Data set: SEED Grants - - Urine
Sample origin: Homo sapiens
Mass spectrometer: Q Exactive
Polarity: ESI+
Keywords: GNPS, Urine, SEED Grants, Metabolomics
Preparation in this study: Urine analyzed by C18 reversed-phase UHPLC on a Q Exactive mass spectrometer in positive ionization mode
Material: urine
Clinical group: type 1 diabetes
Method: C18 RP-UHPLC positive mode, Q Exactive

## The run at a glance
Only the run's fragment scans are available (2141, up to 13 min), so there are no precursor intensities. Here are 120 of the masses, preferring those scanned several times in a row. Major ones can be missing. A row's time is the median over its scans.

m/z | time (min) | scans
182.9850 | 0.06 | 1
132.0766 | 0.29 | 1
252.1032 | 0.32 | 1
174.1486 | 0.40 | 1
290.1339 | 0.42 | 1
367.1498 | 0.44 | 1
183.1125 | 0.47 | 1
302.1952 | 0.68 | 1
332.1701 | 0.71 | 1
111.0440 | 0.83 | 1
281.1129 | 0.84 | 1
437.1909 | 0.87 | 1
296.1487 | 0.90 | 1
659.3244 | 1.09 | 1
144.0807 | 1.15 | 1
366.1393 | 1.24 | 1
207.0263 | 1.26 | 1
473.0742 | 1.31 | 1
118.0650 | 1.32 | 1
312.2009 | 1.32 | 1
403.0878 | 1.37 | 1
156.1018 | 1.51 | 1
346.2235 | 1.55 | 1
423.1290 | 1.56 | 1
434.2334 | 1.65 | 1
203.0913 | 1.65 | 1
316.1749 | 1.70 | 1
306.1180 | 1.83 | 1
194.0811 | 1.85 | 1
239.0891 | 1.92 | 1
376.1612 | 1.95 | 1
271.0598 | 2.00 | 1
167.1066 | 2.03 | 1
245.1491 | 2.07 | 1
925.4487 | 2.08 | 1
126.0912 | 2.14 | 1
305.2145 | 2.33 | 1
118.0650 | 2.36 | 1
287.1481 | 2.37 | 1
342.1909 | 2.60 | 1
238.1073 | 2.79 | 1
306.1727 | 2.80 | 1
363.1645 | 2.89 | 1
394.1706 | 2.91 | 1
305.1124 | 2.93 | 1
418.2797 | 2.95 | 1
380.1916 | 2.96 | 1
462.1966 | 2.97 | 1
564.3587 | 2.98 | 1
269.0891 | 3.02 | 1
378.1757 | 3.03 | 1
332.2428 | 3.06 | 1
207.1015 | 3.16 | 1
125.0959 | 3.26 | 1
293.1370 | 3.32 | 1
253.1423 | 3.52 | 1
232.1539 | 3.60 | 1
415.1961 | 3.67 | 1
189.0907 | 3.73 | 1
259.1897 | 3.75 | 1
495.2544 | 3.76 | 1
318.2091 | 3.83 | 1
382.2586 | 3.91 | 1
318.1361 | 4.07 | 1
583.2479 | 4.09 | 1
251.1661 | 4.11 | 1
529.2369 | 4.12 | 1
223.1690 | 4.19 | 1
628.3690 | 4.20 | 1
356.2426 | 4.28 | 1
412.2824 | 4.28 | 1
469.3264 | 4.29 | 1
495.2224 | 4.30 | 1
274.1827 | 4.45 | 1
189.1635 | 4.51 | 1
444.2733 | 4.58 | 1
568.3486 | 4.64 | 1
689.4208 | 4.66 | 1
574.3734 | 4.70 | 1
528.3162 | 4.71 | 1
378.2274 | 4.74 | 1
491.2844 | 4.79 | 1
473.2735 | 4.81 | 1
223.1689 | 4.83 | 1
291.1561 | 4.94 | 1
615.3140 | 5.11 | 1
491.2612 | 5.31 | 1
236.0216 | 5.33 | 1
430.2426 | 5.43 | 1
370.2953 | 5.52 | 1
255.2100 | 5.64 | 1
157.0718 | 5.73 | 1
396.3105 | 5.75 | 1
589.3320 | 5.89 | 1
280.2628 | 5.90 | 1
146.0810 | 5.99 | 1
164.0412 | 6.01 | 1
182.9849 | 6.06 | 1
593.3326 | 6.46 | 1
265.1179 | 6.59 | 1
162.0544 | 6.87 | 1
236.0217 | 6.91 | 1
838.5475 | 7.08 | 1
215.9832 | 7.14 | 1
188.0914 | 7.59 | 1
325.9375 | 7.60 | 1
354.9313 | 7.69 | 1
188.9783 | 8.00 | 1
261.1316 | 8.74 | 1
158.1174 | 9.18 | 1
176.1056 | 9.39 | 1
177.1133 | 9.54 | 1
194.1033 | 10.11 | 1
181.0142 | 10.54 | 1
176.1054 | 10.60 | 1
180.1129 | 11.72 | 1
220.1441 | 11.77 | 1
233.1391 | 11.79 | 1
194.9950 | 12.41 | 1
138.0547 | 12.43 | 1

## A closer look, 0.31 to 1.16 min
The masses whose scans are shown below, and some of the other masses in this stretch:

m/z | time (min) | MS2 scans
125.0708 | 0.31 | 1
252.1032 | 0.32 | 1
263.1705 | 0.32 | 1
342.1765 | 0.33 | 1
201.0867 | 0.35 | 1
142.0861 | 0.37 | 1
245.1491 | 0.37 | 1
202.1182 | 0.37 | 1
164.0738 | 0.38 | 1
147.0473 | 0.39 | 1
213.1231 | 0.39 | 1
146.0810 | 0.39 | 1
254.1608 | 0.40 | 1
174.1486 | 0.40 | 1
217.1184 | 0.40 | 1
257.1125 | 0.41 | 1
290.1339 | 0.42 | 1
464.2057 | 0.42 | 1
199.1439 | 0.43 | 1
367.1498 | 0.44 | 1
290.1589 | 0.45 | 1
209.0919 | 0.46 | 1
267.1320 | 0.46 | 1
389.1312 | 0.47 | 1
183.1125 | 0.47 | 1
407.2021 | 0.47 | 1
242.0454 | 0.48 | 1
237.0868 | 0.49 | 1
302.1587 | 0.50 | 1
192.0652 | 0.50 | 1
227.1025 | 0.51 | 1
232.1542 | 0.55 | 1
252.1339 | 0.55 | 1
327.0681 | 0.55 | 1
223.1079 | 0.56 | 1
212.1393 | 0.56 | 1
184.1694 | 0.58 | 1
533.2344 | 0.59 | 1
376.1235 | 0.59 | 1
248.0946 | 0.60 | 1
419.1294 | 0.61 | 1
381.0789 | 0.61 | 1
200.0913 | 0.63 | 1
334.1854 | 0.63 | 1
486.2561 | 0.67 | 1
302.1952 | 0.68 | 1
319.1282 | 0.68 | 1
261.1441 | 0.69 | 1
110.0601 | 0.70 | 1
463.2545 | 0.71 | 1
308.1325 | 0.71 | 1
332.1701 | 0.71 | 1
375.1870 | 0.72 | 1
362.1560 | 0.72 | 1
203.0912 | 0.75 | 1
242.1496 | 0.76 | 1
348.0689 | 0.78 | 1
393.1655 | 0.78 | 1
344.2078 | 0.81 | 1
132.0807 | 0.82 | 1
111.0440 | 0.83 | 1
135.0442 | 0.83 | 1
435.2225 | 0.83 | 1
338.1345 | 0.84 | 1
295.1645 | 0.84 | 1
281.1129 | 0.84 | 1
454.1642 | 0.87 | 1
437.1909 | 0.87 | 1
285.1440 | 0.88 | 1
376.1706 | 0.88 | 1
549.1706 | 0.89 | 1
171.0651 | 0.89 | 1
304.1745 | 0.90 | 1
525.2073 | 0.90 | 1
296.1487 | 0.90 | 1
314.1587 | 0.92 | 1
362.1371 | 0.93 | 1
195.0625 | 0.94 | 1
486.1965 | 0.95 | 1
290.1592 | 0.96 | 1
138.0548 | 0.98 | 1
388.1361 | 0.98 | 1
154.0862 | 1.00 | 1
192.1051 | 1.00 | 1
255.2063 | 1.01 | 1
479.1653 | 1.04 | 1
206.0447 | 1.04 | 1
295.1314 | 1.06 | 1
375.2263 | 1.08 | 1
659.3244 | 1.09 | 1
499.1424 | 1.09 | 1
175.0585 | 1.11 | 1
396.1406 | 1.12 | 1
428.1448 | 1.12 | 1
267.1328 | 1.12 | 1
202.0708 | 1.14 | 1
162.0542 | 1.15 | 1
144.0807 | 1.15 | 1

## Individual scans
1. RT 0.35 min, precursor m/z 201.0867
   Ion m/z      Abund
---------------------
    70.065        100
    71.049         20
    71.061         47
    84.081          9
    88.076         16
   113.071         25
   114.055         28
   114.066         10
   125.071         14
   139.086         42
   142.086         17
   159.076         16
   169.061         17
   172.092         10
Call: Composition C8H13N2O4+; not identified further. Confidence 0.97.
Peak formulas, by exact mass: 70.065 C4H8N+ | 71.049 C4H7O+ | 71.061 C3H7N2+ | 84.081 C5H10N+ | 88.076 C4H10NO+ | 113.071 C5H9N2O+ | 114.055 C5H8NO2+ | 125.071 C6H9N2O+ | 139.086 C7H11N2O+ | 142.086 C7H12NO2+ | 159.076 C6H11N2O3+ | 169.061 C7H9N2O3+

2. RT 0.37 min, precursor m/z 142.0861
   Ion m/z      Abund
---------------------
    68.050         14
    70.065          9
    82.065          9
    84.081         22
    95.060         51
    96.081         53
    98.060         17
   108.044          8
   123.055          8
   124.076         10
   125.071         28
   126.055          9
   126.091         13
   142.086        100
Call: Composition C7H12NO2+; not identified further. Confidence 1.00. Class: Carboxylic acids and derivatives.
Peak formulas, by exact mass: 68.050 C4H6N+ | 70.065 C4H8N+ | 82.065 C5H8N+ | 84.081 C5H10N+ | 96.081 C6H10N+ | 98.060 C5H8NO+ | 108.044 C6H6NO+ | 124.076 C7H10NO+ | 126.055 C6H8NO2+ | 142.086 C7H12NO2+ (precursor)

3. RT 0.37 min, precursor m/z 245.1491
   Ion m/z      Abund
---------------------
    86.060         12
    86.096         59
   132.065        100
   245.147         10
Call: Composition C11H21N2O4+; not identified further. Confidence 1.00.
Peak formulas, by exact mass: 86.060 C4H8NO+ | 86.096 C5H12N+ | 132.065 C5H10NO3+ | 245.147 C11H21N2O4+ (precursor)

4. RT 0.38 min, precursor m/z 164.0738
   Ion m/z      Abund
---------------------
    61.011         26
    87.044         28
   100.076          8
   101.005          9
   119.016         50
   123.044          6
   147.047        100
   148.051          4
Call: Composition C6H14NO2S+; not identified further. Confidence 1.00. Class: Carboxylic acids and derivatives.
Peak formulas, by exact mass: 61.011 C2H5S+ | 87.044 C4H7O2+ | 100.076 C5H10NO+ | 101.005 C4H5OS+ | 119.016 C4H7O2S+ | 147.047 C6H11O2S+

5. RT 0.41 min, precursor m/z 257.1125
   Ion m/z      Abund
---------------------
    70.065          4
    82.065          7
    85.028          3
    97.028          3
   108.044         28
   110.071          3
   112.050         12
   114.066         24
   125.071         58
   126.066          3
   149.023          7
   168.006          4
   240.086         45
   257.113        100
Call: Ion C11H17N2O5+, likely [M+H]+ of C11H16N2O5; structure open. Confidence 0.80.
Structure candidates for C11H16N2O5 [M+H]+, most likely first: 0.45 1-(beta-Ribofuranosyl)-1,4-dihydronicotinamide, NC(=O)C1=CN(C2OC(CO)C(O)C2O)C=CC1 | 0.55 other
Peak formulas, by exact mass: 70.065 C4H8N+ | 82.065 C5H8N+ | 85.028 C4H5O2+ | 97.028 C5H5O2+ | 108.044 C6H6NO+ | 125.071 C6H9N2O+ | 149.023 C8H5O3+ | 240.086 C11H14NO5+ | 257.113 C11H17N2O5+ (precursor)

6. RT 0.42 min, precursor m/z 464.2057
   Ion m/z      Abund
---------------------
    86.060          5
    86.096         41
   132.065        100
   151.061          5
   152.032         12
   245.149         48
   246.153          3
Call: Low-mass fragments fit 151.061 C6H7N4O+, 132.065 C5H10NO3+, 86.096 C5H12N+. Often a marker: 86.096 (leucine or isoleucine immonium); isomers are possible. Ranked ion formulas (unconfirmed): C19H34N3O8S+, score 0.40. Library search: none.

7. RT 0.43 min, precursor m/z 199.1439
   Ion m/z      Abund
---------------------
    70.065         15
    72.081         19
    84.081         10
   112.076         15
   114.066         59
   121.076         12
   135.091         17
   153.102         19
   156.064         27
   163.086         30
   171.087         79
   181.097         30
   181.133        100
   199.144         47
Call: Best ion formula, uncertain: C10H19N2O2+. Another ion of the same compound would help confirm this.

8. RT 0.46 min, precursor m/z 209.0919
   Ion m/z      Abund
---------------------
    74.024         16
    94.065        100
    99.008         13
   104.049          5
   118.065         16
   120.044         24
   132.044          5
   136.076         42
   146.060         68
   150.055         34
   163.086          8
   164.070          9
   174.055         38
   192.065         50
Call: Putatively Kynurenine (C10H12N2O3, [M+H]+): c1cccc(N)c1C(=O)CC(N)C(=O)O.
Peak formulas, by exact mass: 74.024 C2H4NO2+ | 94.065 C6H8N+ (piece *c1ccccc1N) | 99.008 C4H3O3+ | 104.049 C7H6N+ | 118.065 C8H8N+ | 120.044 C7H6NO+ (piece *C(=O)c1ccccc1N) | 132.044 C8H6NO+ | 136.076 C8H10NO+ (piece *CC(=O)c1ccccc1N) | 146.060 C9H8NO+ | 150.055 C8H8NO2+ | 163.086 C9H11N2O+ | 164.070 C9H10NO2+ | 174.055 C10H8NO2+ | 192.065 C10H10NO3+

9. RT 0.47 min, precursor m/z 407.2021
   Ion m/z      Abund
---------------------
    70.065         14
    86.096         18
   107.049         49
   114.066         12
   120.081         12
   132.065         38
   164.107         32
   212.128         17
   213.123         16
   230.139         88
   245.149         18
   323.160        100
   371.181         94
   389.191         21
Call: Ion C17H31N2O9+, likely [M+H]+ of C17H30N2O9; structure open. Confidence 0.95. Class: Carboxylic acids and derivatives.
Peak formulas, by exact mass: 70.065 C4H8N+ | 86.096 C5H12N+ | 107.049 C7H7O+ | 120.081 C8H10N+ | 132.065 C5H10NO3+ | 164.107 C10H14NO+ | 212.128 C11H18NO3+ | 213.123 C10H17N2O3+ | 230.139 C11H20NO4+ | 245.149 C11H21N2O4+ | 323.160 C16H23N2O5+ | 371.181 C17H27N2O7+ | 389.191 C17H29N2O8+

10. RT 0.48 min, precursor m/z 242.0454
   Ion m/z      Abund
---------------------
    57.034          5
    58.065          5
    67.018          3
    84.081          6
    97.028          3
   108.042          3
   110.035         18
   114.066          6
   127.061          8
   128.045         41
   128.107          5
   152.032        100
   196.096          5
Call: Ion C8H13NNaO4S+, likely [M+Na]+ of C8H13NO4S; structure open. Another ion of the same compound would help confirm this. Confidence 0.92.
Peak formulas, by exact mass: 57.034 C3H5O+ | 58.065 C3H8N+ | 84.081 C5H10N+ | 152.032 C5H7NNaO3+

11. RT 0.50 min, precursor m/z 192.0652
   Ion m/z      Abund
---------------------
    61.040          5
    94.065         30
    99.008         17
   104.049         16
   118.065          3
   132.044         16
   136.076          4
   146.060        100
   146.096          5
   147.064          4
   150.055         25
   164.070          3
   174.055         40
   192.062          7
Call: Appears at about the same time as scan 8, and the two masses fit one molecule, C10H12N2O3, as [M+H]+ there and [M+H-NH3]+ here. That would make the ion C10H10NO3+.
Peak formulas, by exact mass: 94.065 C6H8N+ | 99.008 C4H3O3+ | 104.049 C7H6N+ | 132.044 C8H6NO+ | 136.076 C8H10NO+ | 146.060 C9H8NO+ | 150.055 C8H8NO2+ | 174.055 C10H8NO2+

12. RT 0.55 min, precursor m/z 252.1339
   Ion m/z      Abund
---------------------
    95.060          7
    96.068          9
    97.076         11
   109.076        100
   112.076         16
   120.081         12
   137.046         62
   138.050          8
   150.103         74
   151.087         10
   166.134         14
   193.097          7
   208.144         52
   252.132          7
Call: Best ion formula, uncertain: C12H18N3O3+. Another ion of the same compound would help confirm this. Confidence 0.78.
Peak formulas, by exact mass: 95.060 C5H7N2+ | 97.076 C5H9N2+ | 109.076 C6H9N2+ | 112.076 C6H10NO+ | 120.081 C8H10N+ | 150.103 C8H12N3+ | 151.087 C8H11N2O+ | 166.134 C9H16N3+ | 193.097 C10H13N2O2+ | 208.144 C11H18N3O+ | 252.132 C12H18N3O3+ (precursor)

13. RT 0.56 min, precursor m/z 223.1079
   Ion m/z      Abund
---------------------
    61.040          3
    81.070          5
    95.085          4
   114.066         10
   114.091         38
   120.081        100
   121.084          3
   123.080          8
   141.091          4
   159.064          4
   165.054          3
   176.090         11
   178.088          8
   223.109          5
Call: Ion C11H15N2O3+, likely [M+H]+ of C11H14N2O3; structure open. Confidence 0.91.
Peak formulas, by exact mass: 81.070 C6H9+ | 95.085 C7H11+ | 114.091 C6H12NO+ | 120.081 C8H10N+ | 123.080 C8H11O+ | 141.091 C8H13O2+ | 223.109 C11H15N2O3+ (precursor)

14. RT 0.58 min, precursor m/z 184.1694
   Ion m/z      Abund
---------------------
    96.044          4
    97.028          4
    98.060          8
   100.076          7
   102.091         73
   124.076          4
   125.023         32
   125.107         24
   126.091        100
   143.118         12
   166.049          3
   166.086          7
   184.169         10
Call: Composition C11H22NO+; not identified further. Confidence 0.90.
Peak formulas, by exact mass: 98.060 C5H8NO+ | 100.076 C5H10NO+ | 102.091 C5H12NO+ | 126.091 C7H12NO+ | 184.169 C11H22NO+ (precursor)

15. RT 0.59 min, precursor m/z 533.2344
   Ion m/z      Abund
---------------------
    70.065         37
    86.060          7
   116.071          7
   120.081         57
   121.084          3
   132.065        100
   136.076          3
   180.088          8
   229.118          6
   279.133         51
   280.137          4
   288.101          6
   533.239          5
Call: Low-mass fragments fit 132.065 C5H10NO3+, 120.081 C8H10N+, 116.071 C5H10NO2+, 86.060 C4H8NO+, 70.065 C4H8N+. Often a marker: 120.081 (phenylalanine immonium), 70.065 (proline immonium); isomers are possible. No confident formula. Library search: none.

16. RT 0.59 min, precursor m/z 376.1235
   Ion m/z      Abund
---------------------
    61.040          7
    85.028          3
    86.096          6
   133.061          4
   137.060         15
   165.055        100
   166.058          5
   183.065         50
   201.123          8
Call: Ion C15H22NO10+, likely [M+NH4]+ of C15H18O10; structure open. Confidence 0.98.
Structure candidates for C15H18O10 [M+NH4]+, most likely first: 0.08 O=C(O)CCc1cc(O)cc(OC2OC(C(=O)O)C(O)C(O)C2O)c1 | 0.03 O=C(CCc1cc(O)cc(O)c1)OC1OC(C(=O)O)C(O)C(O)C1O (in silico) | 0.89 other
Peak formulas, by exact mass: 137.060 C8H9O2+ | 165.055 C9H9O3+ | 183.065 C9H11O4+

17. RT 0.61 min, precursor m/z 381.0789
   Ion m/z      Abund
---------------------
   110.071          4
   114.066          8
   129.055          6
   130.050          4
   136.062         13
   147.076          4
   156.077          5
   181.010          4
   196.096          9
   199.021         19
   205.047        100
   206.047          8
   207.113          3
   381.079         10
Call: Elutes with scan 16, and the two masses fit one molecule, C15H18O10, as [M+NH4]+ there and [M+Na]+ here. The ion is then C15H18NaO10+.
Peak formulas, by exact mass: 129.055 C6H9O3+ | 199.021 C6H8NaO6+ | 205.047 C9H10NaO4+ | 381.079 C15H18NaO10+ (precursor)

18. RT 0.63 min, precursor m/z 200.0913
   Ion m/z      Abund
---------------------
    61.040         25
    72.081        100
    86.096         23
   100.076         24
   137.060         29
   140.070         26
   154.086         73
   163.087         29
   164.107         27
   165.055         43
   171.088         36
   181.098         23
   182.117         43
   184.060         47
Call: Composition C9H14NO4+; not identified further. Confidence 0.99.
Peak formulas, by exact mass: 72.081 C4H10N+ | 86.096 C5H12N+ | 100.076 C5H10NO+ | 137.060 C8H9O2+ | 140.070 C7H10NO2+ | 154.086 C8H12NO2+ | 165.055 C9H9O3+ | 184.060 C8H10NO4+

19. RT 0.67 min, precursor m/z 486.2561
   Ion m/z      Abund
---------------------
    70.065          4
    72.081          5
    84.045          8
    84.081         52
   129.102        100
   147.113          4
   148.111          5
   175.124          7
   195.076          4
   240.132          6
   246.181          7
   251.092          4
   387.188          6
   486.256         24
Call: Composition C21H36N5O8+; not identified further. Confidence 0.91.
Peak formulas, by exact mass: 72.081 C4H10N+ | 84.045 C4H6NO+ | 84.081 C5H10N+ | 129.102 C6H13N2O+ | 148.111 C10H14N+ | 175.124 C11H15N2+ | 246.181 C11H24N3O3+ | 387.188 C16H27N4O7+ | 486.256 C21H36N5O8+ (precursor)

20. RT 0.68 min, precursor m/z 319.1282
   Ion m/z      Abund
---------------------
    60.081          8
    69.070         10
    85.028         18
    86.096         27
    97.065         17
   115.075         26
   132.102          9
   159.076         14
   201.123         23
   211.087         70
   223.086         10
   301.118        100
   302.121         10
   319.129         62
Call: Best ion formula, uncertain: C16H19N2O5+. Confidence 0.52.
Peak formulas, by exact mass: 60.081 C3H10N+ | 69.070 C5H9+ | 85.028 C4H5O2+ | 86.096 C5H12N+ | 97.065 C6H9O+ | 115.075 C6H11O2+ | 132.102 C6H14NO2+ | 159.076 C6H11N2O3+ | 211.087 C13H11N2O+ | 223.086 C14H11N2O+ | 301.118 C16H17N2O4+ | 319.129 C16H19N2O5+ (precursor)

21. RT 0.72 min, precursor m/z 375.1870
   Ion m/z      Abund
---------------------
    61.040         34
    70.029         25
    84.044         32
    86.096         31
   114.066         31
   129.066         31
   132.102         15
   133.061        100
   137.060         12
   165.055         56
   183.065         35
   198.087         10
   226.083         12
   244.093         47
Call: Ion C15H27N4O7+, likely [M+H]+ of C15H26N4O7; structure open. Confidence 0.95.
Peak formulas, by exact mass: 70.029 C3H4NO+ | 84.044 C4H6NO+ | 86.096 C5H12N+ | 114.066 C4H8N3O+ | 129.066 C5H9N2O2+ | 132.102 C6H14NO2+ | 133.061 C4H9N2O3+ | 137.060 C8H9O2+ | 165.055 C9H9O3+ | 183.065 C9H11O4+ | 198.087 C8H12N3O3+ | 226.083 C9H12N3O4+ | 244.093 C9H14N3O5+

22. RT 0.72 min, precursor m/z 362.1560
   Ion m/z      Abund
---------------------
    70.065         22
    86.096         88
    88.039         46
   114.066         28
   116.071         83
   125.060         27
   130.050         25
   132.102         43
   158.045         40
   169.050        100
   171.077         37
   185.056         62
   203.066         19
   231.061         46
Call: Ion C14H24N3O8+, likely [M+H]+ of C14H23N3O8; structure open. Confidence 0.95.
Structure candidates for C14H23N3O8 [M+H]+, most likely first: 0.13 Asp-Asp-Ile, CCC(C)C(NC(=O)C(CC(=O)O)NC(=O)C(N)CC(=O)O)C(=O)O | 0.11 Asp-Asp-Leu, CC(C)CC(NC(=O)C(CC(=O)O)NC(=O)C(N)CC(=O)O)C(=O)O | 0.76 other
Peak formulas, by exact mass: 70.065 C4H8N+ | 86.096 C5H12N+ | 88.039 C3H6NO2+ | 114.066 C4H8N3O+ | 116.071 C5H10NO2+ | 125.060 C7H9O2+ | 130.050 C5H8NO3+ | 132.102 C6H14NO2+ | 158.045 C6H8NO4+ | 169.050 C8H9O4+ | 171.077 C7H11N2O3+ | 185.056 C7H9N2O4+ | 203.066 C7H11N2O5+ | 231.061 C8H11N2O6+

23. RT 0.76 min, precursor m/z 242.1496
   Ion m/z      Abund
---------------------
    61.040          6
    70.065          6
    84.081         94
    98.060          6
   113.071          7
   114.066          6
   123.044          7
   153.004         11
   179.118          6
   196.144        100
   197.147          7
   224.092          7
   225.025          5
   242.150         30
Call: Ion C11H20N3O3+, likely [M+H]+ of C11H19N3O3; structure open. Confidence 0.85.
Structure candidates for C11H19N3O3 [M+H]+, most likely first: 0.33 N6-[(2R)-3,4-Dihydro-2H-pyrrol-2-ylcarbonyl]-lysine, NC(CCCCNC(=O)C1CCC=N1)C(=O)O | 0.05 2-amino-6-[[(2S)-2-aminopent-4-ynoyl]amino]hexanoic acid, C#CCC(N)C(=O)NCCCCC(N)C(=O)O | 0.62 other
Peak formulas, by exact mass: 70.065 C4H8N+ | 84.081 C5H10N+ | 98.060 C5H8NO+ | 113.071 C5H9N2O+ | 114.066 C4H8N3O+ | 123.044 C7H7O2+ | 179.118 C10H15N2O+ | 196.144 C10H18N3O+ | 242.150 C11H20N3O3+ (precursor)

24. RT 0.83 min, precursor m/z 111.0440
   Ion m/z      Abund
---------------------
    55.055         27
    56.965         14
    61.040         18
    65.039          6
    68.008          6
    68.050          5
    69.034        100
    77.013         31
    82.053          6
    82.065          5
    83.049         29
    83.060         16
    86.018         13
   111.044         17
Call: Composition C6H7O2+; not identified further. May be an in-source fragment. Confidence 0.98.
Peak formulas, by exact mass: 55.055 C4H7+ | 65.039 C5H5+ | 69.034 C4H5O+ | 83.049 C5H7O+ | 111.044 C6H7O2+ (precursor)

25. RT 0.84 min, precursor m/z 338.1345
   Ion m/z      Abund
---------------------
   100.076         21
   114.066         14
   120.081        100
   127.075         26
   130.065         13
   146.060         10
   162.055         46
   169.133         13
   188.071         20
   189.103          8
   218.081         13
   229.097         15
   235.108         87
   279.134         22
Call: Ion C15H20N3O6+, likely [M+H]+ of C15H19N3O6; structure open. Confidence 0.97.
Structure candidates for C15H19N3O6 [M+H]+, most likely first: 0.09 Asp-Phe-Gly, NC(CC(=O)O)C(=O)NC(Cc1ccccc1)C(=O)NCC(=O)O | 0.04 NC(CC(=O)NC(Cc1ccccc1)C(=O)NCC(=O)O)C(=O)O (in silico) | 0.87 other
Peak formulas, by exact mass: 100.076 C5H10NO+ | 114.066 C4H8N3O+ | 120.081 C8H10N+ | 127.075 C7H11O2+ | 130.065 C9H8N+ | 146.060 C9H8NO+ | 162.055 C9H8NO2+ | 169.133 C9H17N2O+ | 188.071 C11H10NO2+ | 189.103 C11H13N2O+ | 218.081 C12H12NO3+ | 229.097 C13H13N2O2+ | 235.108 C12H15N2O3+ | 279.134 C14H19N2O4+

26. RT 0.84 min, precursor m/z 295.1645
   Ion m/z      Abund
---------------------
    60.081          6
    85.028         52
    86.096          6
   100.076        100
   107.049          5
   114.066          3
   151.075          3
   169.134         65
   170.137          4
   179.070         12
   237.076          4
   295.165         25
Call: Ion C15H23N2O4+; neutral C15H22N2O4, RDBE 6; structure open.
Peak formulas, by exact mass: 60.081 C3H10N+ | 85.028 C4H5O2+ | 86.096 C5H12N+ | 100.076 C5H10NO+ | 107.049 C7H7O+ | 169.134 C9H17N2O+ | 179.070 C10H11O3+ | 295.165 C15H23N2O4+ (precursor)

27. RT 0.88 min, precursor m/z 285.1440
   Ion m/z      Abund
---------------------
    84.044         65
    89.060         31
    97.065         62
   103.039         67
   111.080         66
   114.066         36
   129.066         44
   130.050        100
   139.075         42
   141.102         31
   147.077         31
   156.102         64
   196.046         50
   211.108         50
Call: Best ion formula, uncertain: C13H21N2O5+. Confidence 0.56.
Peak formulas, by exact mass: 84.044 C4H6NO+ | 89.060 C4H9O2+ | 97.065 C6H9O+ | 103.039 C4H7O3+ | 111.080 C7H11O+ | 129.066 C5H9N2O2+ | 130.050 C5H8NO3+ | 139.075 C8H11O2+ | 141.102 C7H13N2O+ | 147.077 C5H11N2O3+ | 156.102 C8H14NO2+ | 211.108 C10H15N2O3+

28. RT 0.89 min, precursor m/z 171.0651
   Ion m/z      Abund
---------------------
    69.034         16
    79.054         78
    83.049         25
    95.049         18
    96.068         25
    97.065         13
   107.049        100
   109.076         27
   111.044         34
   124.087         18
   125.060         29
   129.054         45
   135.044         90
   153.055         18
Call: Composition C8H11O4+; not identified further. Confidence 1.00.
Peak formulas, by exact mass: 69.034 C4H5O+ | 79.054 C6H7+ | 83.049 C5H7O+ | 95.049 C6H7O+ | 97.065 C6H9O+ | 107.049 C7H7O+ | 111.044 C6H7O2+ | 125.060 C7H9O2+ | 129.054 C6H9O3+ | 135.044 C8H7O2+ | 153.055 C8H9O3+

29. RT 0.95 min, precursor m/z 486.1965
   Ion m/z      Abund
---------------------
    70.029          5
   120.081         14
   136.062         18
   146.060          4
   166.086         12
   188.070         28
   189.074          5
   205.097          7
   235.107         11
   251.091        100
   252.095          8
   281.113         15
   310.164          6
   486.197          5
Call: Low-mass fragments fit 136.062 C5H6N5+, 120.081 C8H10N+, 70.029 C3H4NO+. Often a marker: 136.062 (protonated adenine); isomers are possible. No confident formula. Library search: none.

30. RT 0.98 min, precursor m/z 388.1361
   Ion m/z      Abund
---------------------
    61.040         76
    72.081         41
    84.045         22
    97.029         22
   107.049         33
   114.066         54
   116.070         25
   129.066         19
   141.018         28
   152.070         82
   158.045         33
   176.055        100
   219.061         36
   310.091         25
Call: Low-mass fragments fit 158.045 C6H8NO4+, 152.070 C8H10NO2+, 141.018 C6H5O4+, 129.066 C5H9N2O2+, 116.070 C5H10NO2+, 114.066 C4H8N3O+, 107.049 C7H7O+, 97.029 C5H5O2+, 84.045 C4H6NO+, 72.081 C4H10N+. Often a marker: 84.045 (glutamate or glutamine fragment); isomers are possible. No confident formula. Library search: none.

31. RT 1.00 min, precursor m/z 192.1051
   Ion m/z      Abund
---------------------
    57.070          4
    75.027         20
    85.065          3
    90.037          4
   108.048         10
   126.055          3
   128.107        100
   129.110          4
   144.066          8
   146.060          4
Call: Ion C8H18NO2S+, likely [M+H]+ of C8H17NO2S; structure open. Confidence 0.70.
Peak formulas, by exact mass: 57.070 C4H9+ | 75.027 C3H7S+ | 90.037 C3H8NS+ | 108.048 C3H10NOS+ | 128.107 C7H14NO+

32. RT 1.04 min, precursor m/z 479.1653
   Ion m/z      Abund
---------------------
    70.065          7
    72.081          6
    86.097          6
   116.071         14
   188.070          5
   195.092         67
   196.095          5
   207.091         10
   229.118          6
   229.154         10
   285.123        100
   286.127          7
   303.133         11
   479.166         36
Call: Ion C22H27N2O10+, likely [M+H]+ of C22H26N2O10; structure open. Confidence 0.92.
Structure candidates for C22H26N2O10 [M+H]+, most likely first: 0.14 O=C(O)C1OC(OC(CC(O)C(O)CO)c2nccc3c2[nH]c2ccccc23)C(O)C(O)C1O (in silico) | 0.06 O=C(O)C1OC(OC(CC(O)c2nccc3c2[nH]c2ccccc23)C(O)CO)C(O)C(O)C1O (in silico) | 0.80 other
Peak formulas, by exact mass: 70.065 C4H8N+ | 72.081 C4H10N+ | 86.097 C5H12N+ | 116.071 C5H10NO2+ | 188.070 C11H10NO2+ | 195.092 C13H11N2+ | 207.091 C14H11N2+ | 229.118 C10H17N2O4+ | 229.154 C11H21N2O3+ | 285.123 C16H17N2O3+ | 303.133 C16H19N2O4+ | 479.166 C22H27N2O10+ (precursor)

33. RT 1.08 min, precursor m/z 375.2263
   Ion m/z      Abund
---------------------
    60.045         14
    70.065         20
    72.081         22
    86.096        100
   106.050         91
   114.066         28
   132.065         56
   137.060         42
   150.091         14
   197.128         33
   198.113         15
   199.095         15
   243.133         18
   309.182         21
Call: Low-mass fragments fit 150.091 C9H12NO+, 132.065 C5H10NO3+, 114.066 C4H8N3O+, 106.050 C3H8NO3+, 86.096 C5H12N+, 72.081 C4H10N+, 70.065 C4H8N+, 60.045 C2H6NO+. Often a marker: 86.096 (leucine or isoleucine immonium), 70.065 (proline immonium); isomers are possible. Ranked ion formulas (unconfirmed): C21H31N2O4+, score 0.17. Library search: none.

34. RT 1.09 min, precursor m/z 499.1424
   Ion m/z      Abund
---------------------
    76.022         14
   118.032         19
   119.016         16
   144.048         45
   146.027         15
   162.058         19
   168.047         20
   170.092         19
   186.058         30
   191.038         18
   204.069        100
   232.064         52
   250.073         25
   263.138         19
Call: Composition C18H31N2O10S2+; not identified further. Confidence 0.96. Class: Carboxylic acids and derivatives.
Peak formulas, by exact mass: 76.022 C2H6NS+ | 118.032 C4H8NOS+ | 119.016 C4H7O2S+ | 144.048 C6H10NOS+ | 146.027 C5H8NO2S+ | 162.058 C6H12NO2S+ | 168.047 C8H10NOS+ | 186.058 C8H12NO2S+ | 191.038 C7H11O4S+ | 204.069 C8H14NO3S+ | 232.064 C9H14NO4S+ | 263.138 C14H19N2O3+

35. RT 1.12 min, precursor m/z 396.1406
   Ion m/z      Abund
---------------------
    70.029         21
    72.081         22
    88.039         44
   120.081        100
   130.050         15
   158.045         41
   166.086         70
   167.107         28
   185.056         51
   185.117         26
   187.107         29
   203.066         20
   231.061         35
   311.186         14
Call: Ion C17H22N3O8+, likely [M+H]+ of C17H21N3O8; structure open. Confidence 0.98.
Structure candidates for C17H21N3O8 [M+H]+, most likely first: 0.49 Asp-Asp-Phe, NC(CC(=O)O)C(=O)NC(CC(=O)O)C(=O)NC(Cc1ccccc1)C(=O)O | 0.51 other
Peak formulas, by exact mass: 70.029 C3H4NO+ | 72.081 C4H10N+ | 88.039 C3H6NO2+ | 120.081 C8H10N+ | 130.050 C5H8NO3+ | 158.045 C6H8NO4+ | 166.086 C9H12NO2+ | 167.107 C10H15O2+ | 185.056 C7H9N2O4+ | 185.117 C10H17O3+ | 187.107 C8H15N2O3+ | 203.066 C7H11N2O5+ | 231.061 C8H11N2O6+

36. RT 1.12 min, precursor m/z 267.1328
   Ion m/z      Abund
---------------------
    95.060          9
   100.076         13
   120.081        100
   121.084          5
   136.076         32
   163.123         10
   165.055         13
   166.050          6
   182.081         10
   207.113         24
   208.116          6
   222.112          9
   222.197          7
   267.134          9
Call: Best ion formula, uncertain: C13H19N2O4+. Confidence 0.65.
Peak formulas, by exact mass: 95.060 C5H7N2+ | 100.076 C5H10NO+ | 120.081 C8H10N+ | 136.076 C8H10NO+ | 163.123 C10H15N2+ | 165.055 C9H9O3+ | 166.050 C8H8NO3+ | 182.081 C9H12NO3+ | 207.113 C11H15N2O2+ | 222.112 C12H16NO3+ | 267.134 C13H19N2O4+ (precursor)

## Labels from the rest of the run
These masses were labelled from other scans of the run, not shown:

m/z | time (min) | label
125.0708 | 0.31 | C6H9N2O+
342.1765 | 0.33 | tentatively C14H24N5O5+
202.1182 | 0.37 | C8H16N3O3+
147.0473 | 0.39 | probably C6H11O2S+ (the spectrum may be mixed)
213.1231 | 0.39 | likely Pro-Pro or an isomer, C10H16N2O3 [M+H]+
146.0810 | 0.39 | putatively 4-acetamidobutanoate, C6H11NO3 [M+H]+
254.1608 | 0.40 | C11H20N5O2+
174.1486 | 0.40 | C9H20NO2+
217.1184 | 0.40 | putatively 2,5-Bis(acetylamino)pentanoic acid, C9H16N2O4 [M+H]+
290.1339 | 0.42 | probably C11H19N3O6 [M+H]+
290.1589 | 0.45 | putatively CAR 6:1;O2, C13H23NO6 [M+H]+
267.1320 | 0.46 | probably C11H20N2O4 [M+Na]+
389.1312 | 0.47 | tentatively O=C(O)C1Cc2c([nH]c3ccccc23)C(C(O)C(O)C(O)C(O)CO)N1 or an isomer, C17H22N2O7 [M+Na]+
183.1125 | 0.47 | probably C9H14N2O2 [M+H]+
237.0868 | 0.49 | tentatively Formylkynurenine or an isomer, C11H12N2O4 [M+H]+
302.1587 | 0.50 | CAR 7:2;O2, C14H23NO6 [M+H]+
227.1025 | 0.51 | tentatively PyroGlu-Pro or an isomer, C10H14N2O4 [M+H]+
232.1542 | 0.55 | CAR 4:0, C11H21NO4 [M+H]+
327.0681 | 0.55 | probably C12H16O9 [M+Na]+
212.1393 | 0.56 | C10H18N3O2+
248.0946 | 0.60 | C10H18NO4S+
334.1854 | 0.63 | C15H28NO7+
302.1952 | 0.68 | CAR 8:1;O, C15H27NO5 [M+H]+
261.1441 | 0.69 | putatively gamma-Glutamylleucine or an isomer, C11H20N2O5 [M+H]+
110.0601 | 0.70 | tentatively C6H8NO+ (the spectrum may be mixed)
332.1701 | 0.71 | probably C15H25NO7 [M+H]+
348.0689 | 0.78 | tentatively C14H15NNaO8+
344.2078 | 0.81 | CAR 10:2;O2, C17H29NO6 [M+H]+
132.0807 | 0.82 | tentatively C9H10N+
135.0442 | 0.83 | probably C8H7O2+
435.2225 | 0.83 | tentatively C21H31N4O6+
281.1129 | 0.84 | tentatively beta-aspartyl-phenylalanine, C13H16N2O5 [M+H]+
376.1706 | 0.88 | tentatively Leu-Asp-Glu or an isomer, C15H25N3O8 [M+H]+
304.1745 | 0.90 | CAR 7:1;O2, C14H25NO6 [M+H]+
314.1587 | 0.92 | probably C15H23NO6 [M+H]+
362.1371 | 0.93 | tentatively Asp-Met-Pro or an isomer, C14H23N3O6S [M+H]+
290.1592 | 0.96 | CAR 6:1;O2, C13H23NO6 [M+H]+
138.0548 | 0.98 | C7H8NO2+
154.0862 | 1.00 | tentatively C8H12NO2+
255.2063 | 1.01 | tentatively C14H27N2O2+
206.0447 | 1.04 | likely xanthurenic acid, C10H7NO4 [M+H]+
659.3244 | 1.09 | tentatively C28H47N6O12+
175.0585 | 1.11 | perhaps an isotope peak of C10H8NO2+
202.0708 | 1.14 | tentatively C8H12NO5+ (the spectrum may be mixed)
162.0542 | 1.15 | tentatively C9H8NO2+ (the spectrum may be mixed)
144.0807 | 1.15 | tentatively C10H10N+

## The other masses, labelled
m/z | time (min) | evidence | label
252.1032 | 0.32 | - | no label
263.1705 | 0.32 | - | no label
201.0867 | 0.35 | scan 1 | C8H13N2O4+
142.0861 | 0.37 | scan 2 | C7H12NO2+
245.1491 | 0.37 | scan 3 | C11H21N2O4+
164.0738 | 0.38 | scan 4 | C6H14NO2S+
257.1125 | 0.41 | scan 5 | probably C11H16N2O5 [M+H]+
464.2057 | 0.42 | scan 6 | no label
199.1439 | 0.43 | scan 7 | tentatively C10H19N2O2+
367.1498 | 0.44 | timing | probably [M+H]+ of the molecule that gives 389.1312 (C17H22N2O7)
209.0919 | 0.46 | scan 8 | putatively Kynurenine, C10H12N2O3 [M+H]+
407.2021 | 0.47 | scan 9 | probably C17H30N2O9 [M+H]+
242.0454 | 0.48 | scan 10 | probably C8H13NO4S [M+Na]+
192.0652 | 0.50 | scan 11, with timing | probably [M+H-NH3]+ of the molecule that gives 209.0919 (putatively Kynurenine)
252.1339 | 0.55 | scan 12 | tentatively C12H18N3O3+
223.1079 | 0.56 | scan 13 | probably C11H14N2O3 [M+H]+
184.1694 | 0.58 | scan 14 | C11H22NO+
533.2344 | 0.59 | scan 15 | no label
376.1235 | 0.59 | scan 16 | probably C15H18O10 [M+NH4]+
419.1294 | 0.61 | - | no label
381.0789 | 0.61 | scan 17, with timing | probably [M+Na]+ of the molecule that gives 376.1235 (C15H18O10)
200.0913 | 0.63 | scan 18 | C9H14NO4+
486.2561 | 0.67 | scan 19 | C21H36N5O8+
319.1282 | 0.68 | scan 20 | tentatively C16H19N2O5+
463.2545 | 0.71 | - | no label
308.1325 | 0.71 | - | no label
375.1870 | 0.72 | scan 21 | probably C15H26N4O7 [M+H]+
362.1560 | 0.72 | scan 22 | probably C14H23N3O8 [M+H]+
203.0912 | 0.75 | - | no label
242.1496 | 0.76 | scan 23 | probably C11H19N3O3 [M+H]+
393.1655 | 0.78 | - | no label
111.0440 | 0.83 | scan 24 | C6H7O2+
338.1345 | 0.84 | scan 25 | probably C15H19N3O6 [M+H]+
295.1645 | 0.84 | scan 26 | C15H23N2O4+
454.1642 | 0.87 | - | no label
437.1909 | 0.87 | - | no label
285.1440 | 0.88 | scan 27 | tentatively C13H21N2O5+
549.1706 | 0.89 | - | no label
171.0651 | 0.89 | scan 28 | C8H11O4+
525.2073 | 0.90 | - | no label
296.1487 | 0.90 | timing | probably [M+H-H2O]+ of the molecule that gives 314.1587 (C15H23NO6)
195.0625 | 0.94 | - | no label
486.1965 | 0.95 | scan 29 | no label
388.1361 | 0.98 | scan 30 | no label
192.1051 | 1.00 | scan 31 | probably C8H17NO2S [M+H]+
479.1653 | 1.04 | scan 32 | probably C22H26N2O10 [M+H]+
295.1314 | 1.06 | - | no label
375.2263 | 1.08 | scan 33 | no label
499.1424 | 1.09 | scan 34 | C18H31N2O10S2+
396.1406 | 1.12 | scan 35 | probably C17H21N3O8 [M+H]+
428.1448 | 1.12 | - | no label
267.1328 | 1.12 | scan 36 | tentatively C13H19N2O4+

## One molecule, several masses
- At 0.46 min, 2 masses probably come from one molecule, putatively Kynurenine (C10H12N2O3): 209.0919 [M+H]+ and 192.0652 [M+H-NH3]+.
- At 0.47 min, 2 masses probably come from one molecule, tentatively O=C(O)C1Cc2c([nH]c3ccccc23)C(C(O)C(O)C(O)C(O)CO)N1 or an isomer (C17H22N2O7): 389.1312 [M+Na]+ and 367.1498 [M+H]+.
- At 0.59 min, 2 masses probably come from one molecule, C15H18O10: 376.1235 [M+NH4]+ and 381.0789 [M+Na]+.
- At 0.92 min, 2 masses probably come from one molecule, C15H23NO6: 314.1587 [M+H]+ and 296.1487 [M+H-H2O]+.